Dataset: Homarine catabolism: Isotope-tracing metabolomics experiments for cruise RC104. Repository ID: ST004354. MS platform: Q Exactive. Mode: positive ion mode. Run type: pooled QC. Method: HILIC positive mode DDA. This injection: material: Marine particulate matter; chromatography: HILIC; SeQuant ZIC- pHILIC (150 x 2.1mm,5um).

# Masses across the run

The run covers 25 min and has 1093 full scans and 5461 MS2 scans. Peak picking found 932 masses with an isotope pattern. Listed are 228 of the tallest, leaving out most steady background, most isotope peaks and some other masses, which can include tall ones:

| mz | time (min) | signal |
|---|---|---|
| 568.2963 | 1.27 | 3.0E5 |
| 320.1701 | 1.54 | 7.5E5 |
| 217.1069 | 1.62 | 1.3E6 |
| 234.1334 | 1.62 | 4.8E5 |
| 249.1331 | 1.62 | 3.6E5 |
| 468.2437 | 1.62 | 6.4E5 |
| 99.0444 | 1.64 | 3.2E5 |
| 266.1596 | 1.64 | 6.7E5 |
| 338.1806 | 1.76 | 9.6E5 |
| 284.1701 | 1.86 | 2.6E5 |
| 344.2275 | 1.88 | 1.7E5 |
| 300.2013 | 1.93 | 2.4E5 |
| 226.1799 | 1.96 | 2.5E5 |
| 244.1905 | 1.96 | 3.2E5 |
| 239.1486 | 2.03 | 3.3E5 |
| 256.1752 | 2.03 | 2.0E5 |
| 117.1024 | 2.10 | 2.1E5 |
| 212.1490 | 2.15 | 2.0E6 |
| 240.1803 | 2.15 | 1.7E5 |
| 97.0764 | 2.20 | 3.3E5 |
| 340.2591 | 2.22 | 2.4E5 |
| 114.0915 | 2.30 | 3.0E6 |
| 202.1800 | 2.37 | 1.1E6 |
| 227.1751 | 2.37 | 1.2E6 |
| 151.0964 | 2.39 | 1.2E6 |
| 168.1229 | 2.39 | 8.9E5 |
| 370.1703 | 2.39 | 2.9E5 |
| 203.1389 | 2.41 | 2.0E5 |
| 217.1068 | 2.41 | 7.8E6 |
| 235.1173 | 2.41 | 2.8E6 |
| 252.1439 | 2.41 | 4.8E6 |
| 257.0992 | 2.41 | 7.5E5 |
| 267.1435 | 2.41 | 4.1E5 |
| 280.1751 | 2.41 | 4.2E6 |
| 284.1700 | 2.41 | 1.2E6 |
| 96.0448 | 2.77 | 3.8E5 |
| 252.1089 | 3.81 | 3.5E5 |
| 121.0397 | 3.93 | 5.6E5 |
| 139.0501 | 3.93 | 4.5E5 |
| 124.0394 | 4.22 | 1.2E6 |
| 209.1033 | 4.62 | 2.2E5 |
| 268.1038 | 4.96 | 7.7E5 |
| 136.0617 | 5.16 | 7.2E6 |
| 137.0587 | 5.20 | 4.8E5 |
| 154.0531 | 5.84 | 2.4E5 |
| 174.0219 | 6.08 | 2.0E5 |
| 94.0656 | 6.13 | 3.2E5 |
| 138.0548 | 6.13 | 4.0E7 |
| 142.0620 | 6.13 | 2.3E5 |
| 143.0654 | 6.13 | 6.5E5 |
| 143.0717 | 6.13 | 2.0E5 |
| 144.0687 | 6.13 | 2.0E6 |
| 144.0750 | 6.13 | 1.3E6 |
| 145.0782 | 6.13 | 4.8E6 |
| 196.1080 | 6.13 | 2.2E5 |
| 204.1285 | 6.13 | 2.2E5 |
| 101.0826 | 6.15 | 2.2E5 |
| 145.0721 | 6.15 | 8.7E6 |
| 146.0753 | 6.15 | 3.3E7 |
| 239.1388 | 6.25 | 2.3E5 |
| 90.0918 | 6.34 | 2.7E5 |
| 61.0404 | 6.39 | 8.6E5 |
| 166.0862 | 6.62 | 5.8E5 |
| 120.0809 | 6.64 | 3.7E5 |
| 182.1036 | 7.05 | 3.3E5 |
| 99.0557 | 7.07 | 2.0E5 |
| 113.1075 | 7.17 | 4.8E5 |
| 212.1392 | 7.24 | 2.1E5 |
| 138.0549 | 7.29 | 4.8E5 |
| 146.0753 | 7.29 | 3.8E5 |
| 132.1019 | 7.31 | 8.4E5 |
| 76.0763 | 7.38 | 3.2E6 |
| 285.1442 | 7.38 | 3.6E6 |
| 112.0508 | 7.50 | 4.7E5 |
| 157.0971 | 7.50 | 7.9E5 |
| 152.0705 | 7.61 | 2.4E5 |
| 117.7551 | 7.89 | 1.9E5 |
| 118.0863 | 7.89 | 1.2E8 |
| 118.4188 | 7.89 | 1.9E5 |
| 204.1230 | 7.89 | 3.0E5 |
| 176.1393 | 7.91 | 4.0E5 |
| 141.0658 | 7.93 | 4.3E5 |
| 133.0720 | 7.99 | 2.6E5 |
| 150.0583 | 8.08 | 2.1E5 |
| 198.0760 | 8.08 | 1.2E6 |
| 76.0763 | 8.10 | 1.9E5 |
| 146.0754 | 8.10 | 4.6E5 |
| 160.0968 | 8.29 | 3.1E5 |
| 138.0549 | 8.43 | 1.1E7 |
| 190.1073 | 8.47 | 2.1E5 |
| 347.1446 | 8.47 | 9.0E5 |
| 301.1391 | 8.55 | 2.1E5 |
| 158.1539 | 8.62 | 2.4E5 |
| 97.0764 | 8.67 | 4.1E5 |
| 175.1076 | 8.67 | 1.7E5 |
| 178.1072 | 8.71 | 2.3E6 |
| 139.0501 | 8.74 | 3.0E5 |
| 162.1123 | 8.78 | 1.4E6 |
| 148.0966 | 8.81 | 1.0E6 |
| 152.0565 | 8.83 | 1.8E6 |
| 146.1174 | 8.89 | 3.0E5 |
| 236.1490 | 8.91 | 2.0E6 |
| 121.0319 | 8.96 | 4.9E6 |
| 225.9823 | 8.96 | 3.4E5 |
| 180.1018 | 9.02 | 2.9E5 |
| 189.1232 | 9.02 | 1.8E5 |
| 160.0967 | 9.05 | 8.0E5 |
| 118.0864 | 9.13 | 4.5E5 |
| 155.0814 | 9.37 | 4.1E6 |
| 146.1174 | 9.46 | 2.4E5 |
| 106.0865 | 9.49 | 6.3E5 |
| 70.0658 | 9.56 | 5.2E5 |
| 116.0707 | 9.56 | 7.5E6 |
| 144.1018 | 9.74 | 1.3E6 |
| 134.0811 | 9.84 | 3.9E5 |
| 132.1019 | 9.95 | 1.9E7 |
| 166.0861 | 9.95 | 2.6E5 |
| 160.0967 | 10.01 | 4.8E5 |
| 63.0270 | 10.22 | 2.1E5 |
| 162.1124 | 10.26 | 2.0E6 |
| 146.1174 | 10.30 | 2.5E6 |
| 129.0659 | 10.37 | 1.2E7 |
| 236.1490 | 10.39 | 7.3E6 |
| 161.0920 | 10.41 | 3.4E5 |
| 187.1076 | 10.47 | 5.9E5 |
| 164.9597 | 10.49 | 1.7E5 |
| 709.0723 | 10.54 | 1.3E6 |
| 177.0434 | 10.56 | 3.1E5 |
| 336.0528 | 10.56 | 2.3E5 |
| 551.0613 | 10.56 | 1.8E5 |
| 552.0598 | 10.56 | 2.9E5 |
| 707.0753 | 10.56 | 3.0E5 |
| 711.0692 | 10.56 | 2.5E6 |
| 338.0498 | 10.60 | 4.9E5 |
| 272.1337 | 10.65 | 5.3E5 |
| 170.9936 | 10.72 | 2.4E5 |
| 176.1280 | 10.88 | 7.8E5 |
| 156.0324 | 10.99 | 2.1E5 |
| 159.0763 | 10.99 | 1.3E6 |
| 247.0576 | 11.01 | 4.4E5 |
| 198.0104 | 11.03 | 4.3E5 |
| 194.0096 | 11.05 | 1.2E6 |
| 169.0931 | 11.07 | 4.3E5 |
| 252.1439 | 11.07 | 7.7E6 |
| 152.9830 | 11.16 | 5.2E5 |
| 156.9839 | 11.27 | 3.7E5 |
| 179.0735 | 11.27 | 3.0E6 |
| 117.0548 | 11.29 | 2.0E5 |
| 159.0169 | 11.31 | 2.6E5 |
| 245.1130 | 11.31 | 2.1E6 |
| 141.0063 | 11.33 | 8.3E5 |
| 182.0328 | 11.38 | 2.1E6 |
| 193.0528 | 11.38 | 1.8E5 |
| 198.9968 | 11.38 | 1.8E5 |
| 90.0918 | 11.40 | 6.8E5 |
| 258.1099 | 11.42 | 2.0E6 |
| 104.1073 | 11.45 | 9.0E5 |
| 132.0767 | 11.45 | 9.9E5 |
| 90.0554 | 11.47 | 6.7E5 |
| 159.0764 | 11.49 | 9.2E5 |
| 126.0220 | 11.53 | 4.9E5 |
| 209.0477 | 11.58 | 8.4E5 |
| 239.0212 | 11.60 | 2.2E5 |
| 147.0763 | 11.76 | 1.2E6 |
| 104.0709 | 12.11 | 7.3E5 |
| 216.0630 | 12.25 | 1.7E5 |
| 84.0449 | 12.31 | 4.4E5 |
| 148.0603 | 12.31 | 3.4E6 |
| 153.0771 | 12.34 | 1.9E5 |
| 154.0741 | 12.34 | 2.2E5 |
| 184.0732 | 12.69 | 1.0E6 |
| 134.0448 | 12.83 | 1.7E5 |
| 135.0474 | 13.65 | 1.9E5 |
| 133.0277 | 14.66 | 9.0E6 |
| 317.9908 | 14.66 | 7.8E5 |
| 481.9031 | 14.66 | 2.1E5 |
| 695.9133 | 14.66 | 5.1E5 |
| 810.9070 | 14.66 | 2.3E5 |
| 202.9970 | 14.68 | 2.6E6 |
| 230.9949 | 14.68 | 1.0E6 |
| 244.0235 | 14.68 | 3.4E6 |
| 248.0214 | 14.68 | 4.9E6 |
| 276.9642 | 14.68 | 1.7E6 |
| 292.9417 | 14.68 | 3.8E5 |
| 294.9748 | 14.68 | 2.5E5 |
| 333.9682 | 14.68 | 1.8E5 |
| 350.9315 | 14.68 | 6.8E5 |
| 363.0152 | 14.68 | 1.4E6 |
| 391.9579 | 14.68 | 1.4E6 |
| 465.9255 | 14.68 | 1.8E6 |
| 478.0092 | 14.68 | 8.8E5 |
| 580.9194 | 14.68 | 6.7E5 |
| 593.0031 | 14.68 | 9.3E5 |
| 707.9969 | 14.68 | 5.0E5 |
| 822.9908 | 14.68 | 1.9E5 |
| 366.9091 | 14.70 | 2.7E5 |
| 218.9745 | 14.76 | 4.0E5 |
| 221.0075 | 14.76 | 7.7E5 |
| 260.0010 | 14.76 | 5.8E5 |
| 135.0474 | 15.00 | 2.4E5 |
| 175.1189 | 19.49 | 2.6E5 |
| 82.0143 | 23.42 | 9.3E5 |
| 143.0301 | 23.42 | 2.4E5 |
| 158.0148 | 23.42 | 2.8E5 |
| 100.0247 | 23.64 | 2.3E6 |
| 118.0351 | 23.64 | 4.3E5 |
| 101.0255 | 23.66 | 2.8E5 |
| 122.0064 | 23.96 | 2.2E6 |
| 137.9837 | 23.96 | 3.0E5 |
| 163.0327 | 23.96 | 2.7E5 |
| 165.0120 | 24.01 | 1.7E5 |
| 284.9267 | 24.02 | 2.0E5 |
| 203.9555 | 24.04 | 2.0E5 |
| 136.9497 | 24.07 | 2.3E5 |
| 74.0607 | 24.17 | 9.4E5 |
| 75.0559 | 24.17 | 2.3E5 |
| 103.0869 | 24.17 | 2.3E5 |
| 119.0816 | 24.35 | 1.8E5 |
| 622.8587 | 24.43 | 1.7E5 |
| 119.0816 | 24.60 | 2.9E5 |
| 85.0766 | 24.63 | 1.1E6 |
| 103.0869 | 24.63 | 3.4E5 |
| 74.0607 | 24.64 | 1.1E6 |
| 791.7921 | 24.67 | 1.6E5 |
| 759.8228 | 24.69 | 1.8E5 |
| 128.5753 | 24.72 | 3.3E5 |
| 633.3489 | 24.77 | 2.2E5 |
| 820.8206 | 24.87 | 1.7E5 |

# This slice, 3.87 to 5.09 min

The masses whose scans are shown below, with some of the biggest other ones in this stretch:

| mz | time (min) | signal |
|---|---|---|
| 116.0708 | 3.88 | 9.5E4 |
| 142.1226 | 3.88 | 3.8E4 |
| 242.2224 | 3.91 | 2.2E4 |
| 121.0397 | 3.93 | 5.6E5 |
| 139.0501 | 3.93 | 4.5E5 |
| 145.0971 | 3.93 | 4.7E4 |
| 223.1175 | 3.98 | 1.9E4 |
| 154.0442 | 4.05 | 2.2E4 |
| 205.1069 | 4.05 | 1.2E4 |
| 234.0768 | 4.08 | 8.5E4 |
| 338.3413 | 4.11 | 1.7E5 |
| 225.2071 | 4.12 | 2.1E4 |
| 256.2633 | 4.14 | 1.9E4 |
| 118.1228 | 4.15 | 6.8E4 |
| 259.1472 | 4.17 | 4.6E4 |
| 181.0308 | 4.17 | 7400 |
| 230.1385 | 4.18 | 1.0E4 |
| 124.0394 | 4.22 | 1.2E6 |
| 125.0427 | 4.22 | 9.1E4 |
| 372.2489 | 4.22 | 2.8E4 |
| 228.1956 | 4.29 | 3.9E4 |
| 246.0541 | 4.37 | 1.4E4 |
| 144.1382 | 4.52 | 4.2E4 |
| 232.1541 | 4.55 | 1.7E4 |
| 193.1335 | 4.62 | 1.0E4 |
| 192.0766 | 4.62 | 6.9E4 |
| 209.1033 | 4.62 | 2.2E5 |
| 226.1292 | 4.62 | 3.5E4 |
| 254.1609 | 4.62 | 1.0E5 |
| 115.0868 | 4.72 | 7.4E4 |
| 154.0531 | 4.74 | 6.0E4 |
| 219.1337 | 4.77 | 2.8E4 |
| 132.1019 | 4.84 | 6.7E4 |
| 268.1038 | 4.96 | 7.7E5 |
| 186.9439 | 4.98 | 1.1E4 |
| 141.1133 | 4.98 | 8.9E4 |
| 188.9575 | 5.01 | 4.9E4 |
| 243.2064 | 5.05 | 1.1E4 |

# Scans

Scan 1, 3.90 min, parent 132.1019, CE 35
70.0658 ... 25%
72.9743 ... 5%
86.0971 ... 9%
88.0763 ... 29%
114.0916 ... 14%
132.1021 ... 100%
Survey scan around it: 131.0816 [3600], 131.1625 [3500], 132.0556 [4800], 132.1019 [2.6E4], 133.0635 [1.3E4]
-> The ion is C6H14NO2+. (p = 1.00).
Fragment ions: 132.1021 C6H14NO2+ (precursor); 114.0916 C6H12NO+ loss of H2O; 88.0763 C4H10NO+ loss of C2H4O; 86.0971 C5H12N+ loss of CH2O2; 70.0658 C4H8N+ loss of C2H6O2

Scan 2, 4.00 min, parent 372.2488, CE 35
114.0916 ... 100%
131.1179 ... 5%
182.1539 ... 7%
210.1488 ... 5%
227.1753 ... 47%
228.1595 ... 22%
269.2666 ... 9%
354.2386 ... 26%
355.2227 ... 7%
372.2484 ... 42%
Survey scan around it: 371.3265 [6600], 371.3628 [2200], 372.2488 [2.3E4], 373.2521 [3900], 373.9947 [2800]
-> Ion C18H34N3O5+, likely [M+H]+ of C18H33N3O5; structure open. (p = 0.79).
Possible structures for C18H33N3O5 [M+H]+ (probability): NC(=O)CCCCCNC(=O)CCCCCNC(=O)CCCCC(=O)O (in silico) (12%); CC(=O)CCC(NC(=O)CCCCCNC(=O)CCCCCN)C(=O)O (in silico) (3%); something else (85%)
Fragment ions: 372.2484 C18H34N3O5+ (precursor); 355.2227 C18H31N2O5+ loss of NH3; 354.2386 C18H32N3O4+ loss of H2O; 228.1595 C12H22NO3+ loss of C6H12N2O2; 227.1753 C12H23N2O2+ loss of C6H11NO3; 210.1488 C12H20NO2+ loss of C6H14N2O3; 182.1539 C11H20NO+ loss of C7H14N2O4; 131.1179 C6H15N2O+; 114.0916 C6H12NO+

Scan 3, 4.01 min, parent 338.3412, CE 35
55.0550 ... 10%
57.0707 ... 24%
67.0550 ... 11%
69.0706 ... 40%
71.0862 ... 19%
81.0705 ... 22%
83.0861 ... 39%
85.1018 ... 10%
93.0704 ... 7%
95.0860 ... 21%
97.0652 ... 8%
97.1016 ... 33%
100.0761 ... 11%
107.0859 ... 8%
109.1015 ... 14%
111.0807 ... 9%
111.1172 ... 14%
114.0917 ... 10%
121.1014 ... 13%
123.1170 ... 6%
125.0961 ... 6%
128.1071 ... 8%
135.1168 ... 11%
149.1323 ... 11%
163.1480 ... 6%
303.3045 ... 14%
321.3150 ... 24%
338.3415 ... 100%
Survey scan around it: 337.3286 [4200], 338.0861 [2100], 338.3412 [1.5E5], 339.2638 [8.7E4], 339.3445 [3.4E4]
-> Ion C22H44NO+, likely [M+H]+ of C22H43NO; structure open. (p = 0.95). Class: Fatty Acyls.
Fragment ions: 338.3415 C22H44NO+ (precursor); 303.3045 C22H39+ loss of H2O + NH3; 163.1480 C12H19+; 149.1323 C11H17+; 135.1168 C10H15+; 128.1071 C7H14NO+; 125.0961 C8H13O+; 123.1170 C9H15+; 121.1014 C9H13+; 114.0917 C6H12NO+; 111.1172 C8H15+; 111.0807 C7H11O+; 109.1015 C8H13+; 107.0859 C8H11+; 100.0761 C5H10NO+; 97.1016 C7H13+; 97.0652 C6H9O+; 95.0860 C7H11+; 93.0704 C7H9+; 85.1018 C6H13+; 83.0861 C6H11+; 81.0705 C6H9+; 71.0862 C5H11+; 69.0706 C5H9+; 67.0550 C5H7+; 57.0707 C4H9+; 55.0550 C4H7+

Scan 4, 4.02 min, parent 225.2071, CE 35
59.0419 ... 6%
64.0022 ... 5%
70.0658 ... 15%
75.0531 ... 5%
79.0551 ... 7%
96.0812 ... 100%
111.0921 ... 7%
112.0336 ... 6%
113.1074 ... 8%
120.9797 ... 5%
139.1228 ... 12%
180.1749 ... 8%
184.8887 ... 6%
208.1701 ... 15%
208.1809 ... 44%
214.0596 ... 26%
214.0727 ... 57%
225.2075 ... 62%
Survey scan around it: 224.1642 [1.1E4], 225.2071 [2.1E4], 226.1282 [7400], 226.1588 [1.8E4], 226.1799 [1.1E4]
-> Ion C12H25N4+, likely [M+H]+ of C12H24N4; structure open. (p = 0.87).
Possible structures for C12H24N4 [M+H]+ (probability): CC1CC2NC(C)NC3NC(C)CC(N1)C23 (13%); 5,12-dimethyl-1,4,8,11-tetrazacyclotetradeca-4,11-diene, CC1=NCCNCCC(C)=NCCNCC1 (10%); CC1CC2NC(C)CC3NC(C)CC(N1)N32 (4%); something else (73%)
Fragment ions: 225.2075 C12H25N4+ (precursor); 208.1809 C12H22N3+ loss of NH3; 139.1228 C8H15N2+ loss of C4H10N2; 113.1074 C6H13N2+ loss of C6H12N2; 111.0921 C6H11N2+ loss of C6H14N2; 96.0812 C6H10N+ loss of C6H15N3; 79.0551 C6H7+ loss of C6H18N4; 70.0658 C4H8N+ loss of C8H17N3

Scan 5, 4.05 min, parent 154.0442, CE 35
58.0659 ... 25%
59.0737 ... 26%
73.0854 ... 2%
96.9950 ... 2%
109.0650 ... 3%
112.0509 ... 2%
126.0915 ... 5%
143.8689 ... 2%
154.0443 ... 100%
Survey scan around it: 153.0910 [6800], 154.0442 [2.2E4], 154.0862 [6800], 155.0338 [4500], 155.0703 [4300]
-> Small ions: 109.0650 C7H9O+.

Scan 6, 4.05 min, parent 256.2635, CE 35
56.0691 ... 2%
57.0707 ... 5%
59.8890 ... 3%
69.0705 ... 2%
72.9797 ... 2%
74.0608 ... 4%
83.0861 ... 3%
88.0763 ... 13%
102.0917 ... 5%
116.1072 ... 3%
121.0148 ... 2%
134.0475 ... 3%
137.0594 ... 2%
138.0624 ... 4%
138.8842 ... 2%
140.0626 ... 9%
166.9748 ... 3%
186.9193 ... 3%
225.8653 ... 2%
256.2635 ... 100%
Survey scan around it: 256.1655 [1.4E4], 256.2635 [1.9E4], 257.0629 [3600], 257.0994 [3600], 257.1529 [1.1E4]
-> Tentatively Palmitamide, CCCCCCCCCCCCCCCC(N)=O or a related isomer (C16H33NO, [M+H]+). The spectrum may be mixed.

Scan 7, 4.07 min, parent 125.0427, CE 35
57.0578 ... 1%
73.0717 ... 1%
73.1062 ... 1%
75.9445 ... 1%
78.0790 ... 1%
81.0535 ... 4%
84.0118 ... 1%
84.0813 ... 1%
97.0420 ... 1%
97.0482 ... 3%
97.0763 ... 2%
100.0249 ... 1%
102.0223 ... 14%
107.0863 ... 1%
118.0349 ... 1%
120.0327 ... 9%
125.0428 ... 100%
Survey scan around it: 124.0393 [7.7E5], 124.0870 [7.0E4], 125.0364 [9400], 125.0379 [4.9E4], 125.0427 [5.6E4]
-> Ion formula probably C6H6NO2+. The selected precursor is its M+1 isotope peak. The spectrum may be mixed.

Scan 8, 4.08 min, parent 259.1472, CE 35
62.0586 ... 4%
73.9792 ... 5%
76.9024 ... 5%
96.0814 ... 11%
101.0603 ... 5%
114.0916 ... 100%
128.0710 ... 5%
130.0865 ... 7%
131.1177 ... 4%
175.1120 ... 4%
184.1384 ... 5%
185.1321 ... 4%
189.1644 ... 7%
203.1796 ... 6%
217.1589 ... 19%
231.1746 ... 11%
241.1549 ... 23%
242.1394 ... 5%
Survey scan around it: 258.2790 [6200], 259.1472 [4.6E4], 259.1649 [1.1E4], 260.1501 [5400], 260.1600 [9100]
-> Ranked ion formulas (unconfirmed): C12H23N2O2S+, score 0.60. Under C12H23N2O2S+: peaks explained: 175.1120 C12H15O+, 131.1177 C6H15N2O+, 130.0865 C6H12NO2+, 128.0710 C6H10NO2+, 114.0916 C6H12NO+, 101.0603 C5H9O2+, 96.0814 C6H10N+.

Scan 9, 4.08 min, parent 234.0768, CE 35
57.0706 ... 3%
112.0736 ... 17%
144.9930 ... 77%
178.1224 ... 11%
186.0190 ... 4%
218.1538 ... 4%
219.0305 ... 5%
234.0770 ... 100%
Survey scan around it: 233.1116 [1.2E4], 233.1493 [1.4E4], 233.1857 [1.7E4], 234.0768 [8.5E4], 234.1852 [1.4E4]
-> Tentatively C[N+](C)(CCO)CCCS(=O)(=O)[O-] (C7H17NO4S, [M+Na]+). (p = 0.54). Class: Organic sulfonic acids and derivatives.
Possible structures for C7H17NO4S [M+Na]+ (probability): C[N+](C)(CCO)CCCS(=O)(=O)[O-] (54%); something else (46%)
Fragment ions: 234.0770 C7H17NNaO4S+ (precursor); 144.9930 C3H6NaO3S+ loss of C4H11NO; 112.0736 C4H11NNaO+ loss of C3H6O3S; 57.0706 C4H9+ loss of C3H8NNaO4S

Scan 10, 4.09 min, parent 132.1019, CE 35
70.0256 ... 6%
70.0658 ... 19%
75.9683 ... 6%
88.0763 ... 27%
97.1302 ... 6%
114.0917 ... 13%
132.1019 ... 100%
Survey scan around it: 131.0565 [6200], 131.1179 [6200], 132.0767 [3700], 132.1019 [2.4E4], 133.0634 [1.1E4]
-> [M+H]+ of C6H13NO2; probably 4-(2-Hydroxyethyl)morpholine, OCCN1CCOCC1 or a near isomer. (p = 0.73).
Fragment ions: 132.1019 C6H14NO2+ (precursor); 114.0917 C6H12NO+ loss of H2O; 88.0763 C4H10NO+ loss of C2H4O; 70.0658 C4H8N+ loss of C2H6O2

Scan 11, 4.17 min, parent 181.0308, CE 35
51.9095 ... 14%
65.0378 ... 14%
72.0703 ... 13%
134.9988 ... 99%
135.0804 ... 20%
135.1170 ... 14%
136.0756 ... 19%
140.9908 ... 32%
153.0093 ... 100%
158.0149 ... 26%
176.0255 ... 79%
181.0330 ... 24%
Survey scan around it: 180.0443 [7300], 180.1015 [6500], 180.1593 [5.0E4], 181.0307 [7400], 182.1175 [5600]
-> Unknown. The spectrum may be mixed.

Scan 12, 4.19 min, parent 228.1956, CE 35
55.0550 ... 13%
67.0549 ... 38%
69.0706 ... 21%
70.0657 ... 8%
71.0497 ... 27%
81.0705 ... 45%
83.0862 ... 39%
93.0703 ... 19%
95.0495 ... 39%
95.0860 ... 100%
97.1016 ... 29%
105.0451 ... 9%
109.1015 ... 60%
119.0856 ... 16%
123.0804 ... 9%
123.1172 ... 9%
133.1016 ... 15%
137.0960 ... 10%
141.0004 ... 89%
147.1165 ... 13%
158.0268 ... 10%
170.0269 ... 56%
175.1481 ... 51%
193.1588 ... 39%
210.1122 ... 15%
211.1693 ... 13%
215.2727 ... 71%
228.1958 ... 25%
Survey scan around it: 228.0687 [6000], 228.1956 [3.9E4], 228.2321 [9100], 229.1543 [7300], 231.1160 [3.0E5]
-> The ion is C13H26NO2+. (p = 1.00).
Fragment ions: 228.1958 C13H26NO2+ (precursor); 211.1693 C13H23O2+ loss of NH3; 193.1588 C13H21O+ loss of H2O + NH3; 175.1481 C13H19+ loss of 2 H2O + NH3; 147.1165 C11H15+; 133.1016 C10H13+; 123.1172 C9H15+ loss of C4H11NO2; 123.0804 C8H11O+; 119.0856 C9H11+; 109.1015 C8H13+ loss of C5H13NO2; 97.1016 C7H13+ loss of C6H13NO2; 95.0860 C7H11+ loss of C6H15NO2; 95.0495 C6H7O+; 93.0703 C7H9+; 83.0862 C6H11+ loss of C7H15NO2; 81.0705 C6H9+ loss of C7H17NO2; 71.0497 C4H7O+ loss of C9H19NO; 70.0657 C4H8N+ loss of C9H18O2; 69.0706 C5H9+ loss of C8H17NO2; 67.0549 C5H7+ loss of C8H19NO2; 55.0550 C4H7+ loss of C9H19NO2

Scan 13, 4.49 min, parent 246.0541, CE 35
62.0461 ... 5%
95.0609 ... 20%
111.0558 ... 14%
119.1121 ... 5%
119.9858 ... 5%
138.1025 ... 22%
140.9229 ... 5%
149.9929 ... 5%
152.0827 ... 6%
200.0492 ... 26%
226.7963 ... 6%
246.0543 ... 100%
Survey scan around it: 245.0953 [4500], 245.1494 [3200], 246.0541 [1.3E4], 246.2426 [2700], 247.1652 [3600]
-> Best formula C8H11N3O4S as [M+H]+; not identified further.
Fragment ions: 246.0543 C8H12N3O4S+ (precursor); 200.0492 C7H10N3O2S+ loss of CH2O2; 152.0827 C7H10N3O+ loss of CH2O3S; 138.1025 C7H12N3+ loss of CO4S; 111.0558 C5H7N2O+ loss of C3H5NO3S; 95.0609 C5H7N2+ loss of C3H5NO4S

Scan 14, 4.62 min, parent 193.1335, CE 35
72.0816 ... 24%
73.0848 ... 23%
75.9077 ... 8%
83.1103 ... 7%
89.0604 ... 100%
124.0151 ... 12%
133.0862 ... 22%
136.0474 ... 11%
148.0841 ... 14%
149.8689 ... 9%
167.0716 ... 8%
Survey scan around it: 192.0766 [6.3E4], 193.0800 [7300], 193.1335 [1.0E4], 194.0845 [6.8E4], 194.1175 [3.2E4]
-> Ion formula probably C11H17N2O+. Another ion of the same compound would help confirm this. Much of the strong signal is not assigned to this ion. The spectrum may be mixed.

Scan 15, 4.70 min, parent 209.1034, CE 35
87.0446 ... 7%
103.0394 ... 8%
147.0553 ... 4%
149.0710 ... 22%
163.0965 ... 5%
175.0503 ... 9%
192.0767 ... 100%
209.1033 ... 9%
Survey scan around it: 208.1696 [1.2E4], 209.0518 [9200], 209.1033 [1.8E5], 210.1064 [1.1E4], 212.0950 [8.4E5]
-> The ion is C9H13N4O2+. (p = 0.99).
Fragment ions: 209.1033 C9H13N4O2+ (precursor); 192.0767 C9H10N3O2+ loss of NH3; 149.0710 C8H9N2O+ loss of CH4N2O; 147.0553 C8H7N2O+ loss of CH6N2O; 87.0446 C4H7O2+ loss of C5H6N4

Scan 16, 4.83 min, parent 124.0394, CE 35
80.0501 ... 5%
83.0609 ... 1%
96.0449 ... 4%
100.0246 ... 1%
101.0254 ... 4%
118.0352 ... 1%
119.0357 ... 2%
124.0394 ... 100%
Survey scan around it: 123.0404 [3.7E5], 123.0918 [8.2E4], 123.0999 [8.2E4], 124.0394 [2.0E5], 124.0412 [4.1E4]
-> The ion is C6H6NO2+. May be an in-source fragment. (p = 0.97).
Fragment ions: 124.0394 C6H6NO2+ (precursor); 96.0449 C5H6NO+ loss of CO; 80.0501 C5H6N+ loss of CO2

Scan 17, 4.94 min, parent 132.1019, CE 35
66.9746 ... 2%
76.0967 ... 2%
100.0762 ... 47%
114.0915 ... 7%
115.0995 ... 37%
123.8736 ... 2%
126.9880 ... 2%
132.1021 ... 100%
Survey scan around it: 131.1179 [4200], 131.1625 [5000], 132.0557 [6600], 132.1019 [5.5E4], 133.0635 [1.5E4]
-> Ion C6H14NO2+, likely [M+H]+ of C6H13NO2; structure open. (p = 0.96).
Possible structures for C6H13NO2 [M+H]+ (probability): 4-ethyl-4-oxidomorpholin-4-ium, CC[N+]1([O-])CCOCC1 (19%); 1-nitrohexane, CCCCCC[N+](=O)[O-] (4%); something else (77%)
Fragment ions: 132.1021 C6H14NO2+ (precursor); 114.0915 C6H12NO+ loss of H2O; 100.0762 C5H10NO+ loss of CH4O

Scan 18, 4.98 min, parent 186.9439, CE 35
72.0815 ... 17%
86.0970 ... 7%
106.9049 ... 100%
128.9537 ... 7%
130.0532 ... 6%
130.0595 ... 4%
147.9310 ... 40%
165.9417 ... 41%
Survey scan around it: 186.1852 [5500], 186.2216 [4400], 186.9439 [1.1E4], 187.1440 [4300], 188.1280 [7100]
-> Likely inorganic or metal-containing ion. (p = 0.80)

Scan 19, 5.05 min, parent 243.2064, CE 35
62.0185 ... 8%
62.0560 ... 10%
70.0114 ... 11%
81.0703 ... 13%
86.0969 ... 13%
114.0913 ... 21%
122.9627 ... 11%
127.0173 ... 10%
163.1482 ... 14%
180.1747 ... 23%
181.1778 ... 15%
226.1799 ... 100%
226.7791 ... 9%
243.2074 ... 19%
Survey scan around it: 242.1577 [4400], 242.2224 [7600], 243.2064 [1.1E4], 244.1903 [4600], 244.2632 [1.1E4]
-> Ion formula probably C13H27N2O2+. (p = 0.88).
Fragment ions: 243.2074 C13H27N2O2+ (precursor); 226.1799 C13H24NO2+ loss of NH3; 180.1747 C12H22N+ loss of CH5NO2; 163.1482 C12H19+; 114.0913 C6H12NO+ loss of C7H15NO; 86.0969 C5H12N+ loss of C8H15NO2; 81.0703 C6H9+ loss of C7H18N2O2

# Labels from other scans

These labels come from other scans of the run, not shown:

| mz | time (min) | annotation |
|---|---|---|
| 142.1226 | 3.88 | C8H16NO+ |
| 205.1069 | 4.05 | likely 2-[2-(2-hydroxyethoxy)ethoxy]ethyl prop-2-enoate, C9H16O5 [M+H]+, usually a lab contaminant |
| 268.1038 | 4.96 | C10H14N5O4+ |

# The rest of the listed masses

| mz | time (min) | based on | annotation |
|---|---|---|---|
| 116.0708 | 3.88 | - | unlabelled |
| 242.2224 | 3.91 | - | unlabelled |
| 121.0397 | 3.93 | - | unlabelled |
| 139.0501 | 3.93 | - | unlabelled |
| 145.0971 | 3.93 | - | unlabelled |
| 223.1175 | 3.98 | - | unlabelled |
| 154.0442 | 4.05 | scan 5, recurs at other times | unlabelled (perhaps background, or a peak's tail) |
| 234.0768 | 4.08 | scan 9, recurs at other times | tentatively C[N+](C)(CCO)CCCS(=O)(=O)[O-], C7H17NO4S [M+Na]+, usually a lab contaminant (perhaps background, or a peak's tail) |
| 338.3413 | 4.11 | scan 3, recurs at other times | probably C22H43NO [M+H]+ (perhaps background, or a peak's tail) |
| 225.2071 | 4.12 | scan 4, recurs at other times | probably C12H24N4 [M+H]+ (perhaps background, or a peak's tail) |
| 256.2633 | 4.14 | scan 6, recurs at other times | tentatively Palmitamide or an isomer, C16H33NO [M+H]+ (the spectrum may be mixed), usually a lab contaminant (perhaps background, or a peak's tail) |
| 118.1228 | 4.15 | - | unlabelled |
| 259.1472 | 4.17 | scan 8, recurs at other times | unlabelled (perhaps background, or a peak's tail) |
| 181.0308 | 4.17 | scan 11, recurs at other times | unlabelled (perhaps background, or a peak's tail) |
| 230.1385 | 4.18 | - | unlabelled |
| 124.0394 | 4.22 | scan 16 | probably C6H6NO2+ |
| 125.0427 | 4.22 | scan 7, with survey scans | probably an isotope peak of 124.0394 |
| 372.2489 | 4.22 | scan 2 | probably C18H33N3O5 [M+H]+ |
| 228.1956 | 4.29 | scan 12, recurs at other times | C13H26NO2+ (perhaps background, or a peak's tail) |
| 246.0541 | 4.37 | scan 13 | probably C8H11N3O4S [M+H]+ |
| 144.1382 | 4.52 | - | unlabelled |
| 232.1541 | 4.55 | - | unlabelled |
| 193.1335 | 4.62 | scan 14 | tentatively C11H17N2O+ (the spectrum may be mixed) |
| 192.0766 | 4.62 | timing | probably [M+H-NH3]+ of the molecule that gives 209.1033 (C9H12N4O2) |
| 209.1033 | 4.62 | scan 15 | C9H13N4O2+, which with 226.1292 and 192.0766 fits [M+H]+ of C9H12N4O2 |
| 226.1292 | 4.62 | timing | probably [M+NH4]+ of the molecule that gives 209.1033 (C9H12N4O2) |
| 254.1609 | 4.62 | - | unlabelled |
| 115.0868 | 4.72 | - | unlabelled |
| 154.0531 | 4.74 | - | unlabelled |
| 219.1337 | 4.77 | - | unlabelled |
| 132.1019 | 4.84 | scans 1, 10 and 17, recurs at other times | likely 4-(2-Hydroxyethyl)morpholine or an isomer, C6H13NO2 [M+H]+, usually a lab contaminant (perhaps background, or a peak's tail) |
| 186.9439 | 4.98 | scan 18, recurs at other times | probably an inorganic or metal-containing ion (perhaps background, or a peak's tail) |
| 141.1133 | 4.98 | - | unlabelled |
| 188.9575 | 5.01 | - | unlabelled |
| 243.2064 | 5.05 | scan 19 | tentatively C13H27N2O2+ |

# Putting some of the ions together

- At 4.62 min, 3 masses probably come from one molecule, C9H12N4O2: 209.1033 [M+H]+, 226.1292 [M+NH4]+ and 192.0766 [M+H-NH3]+.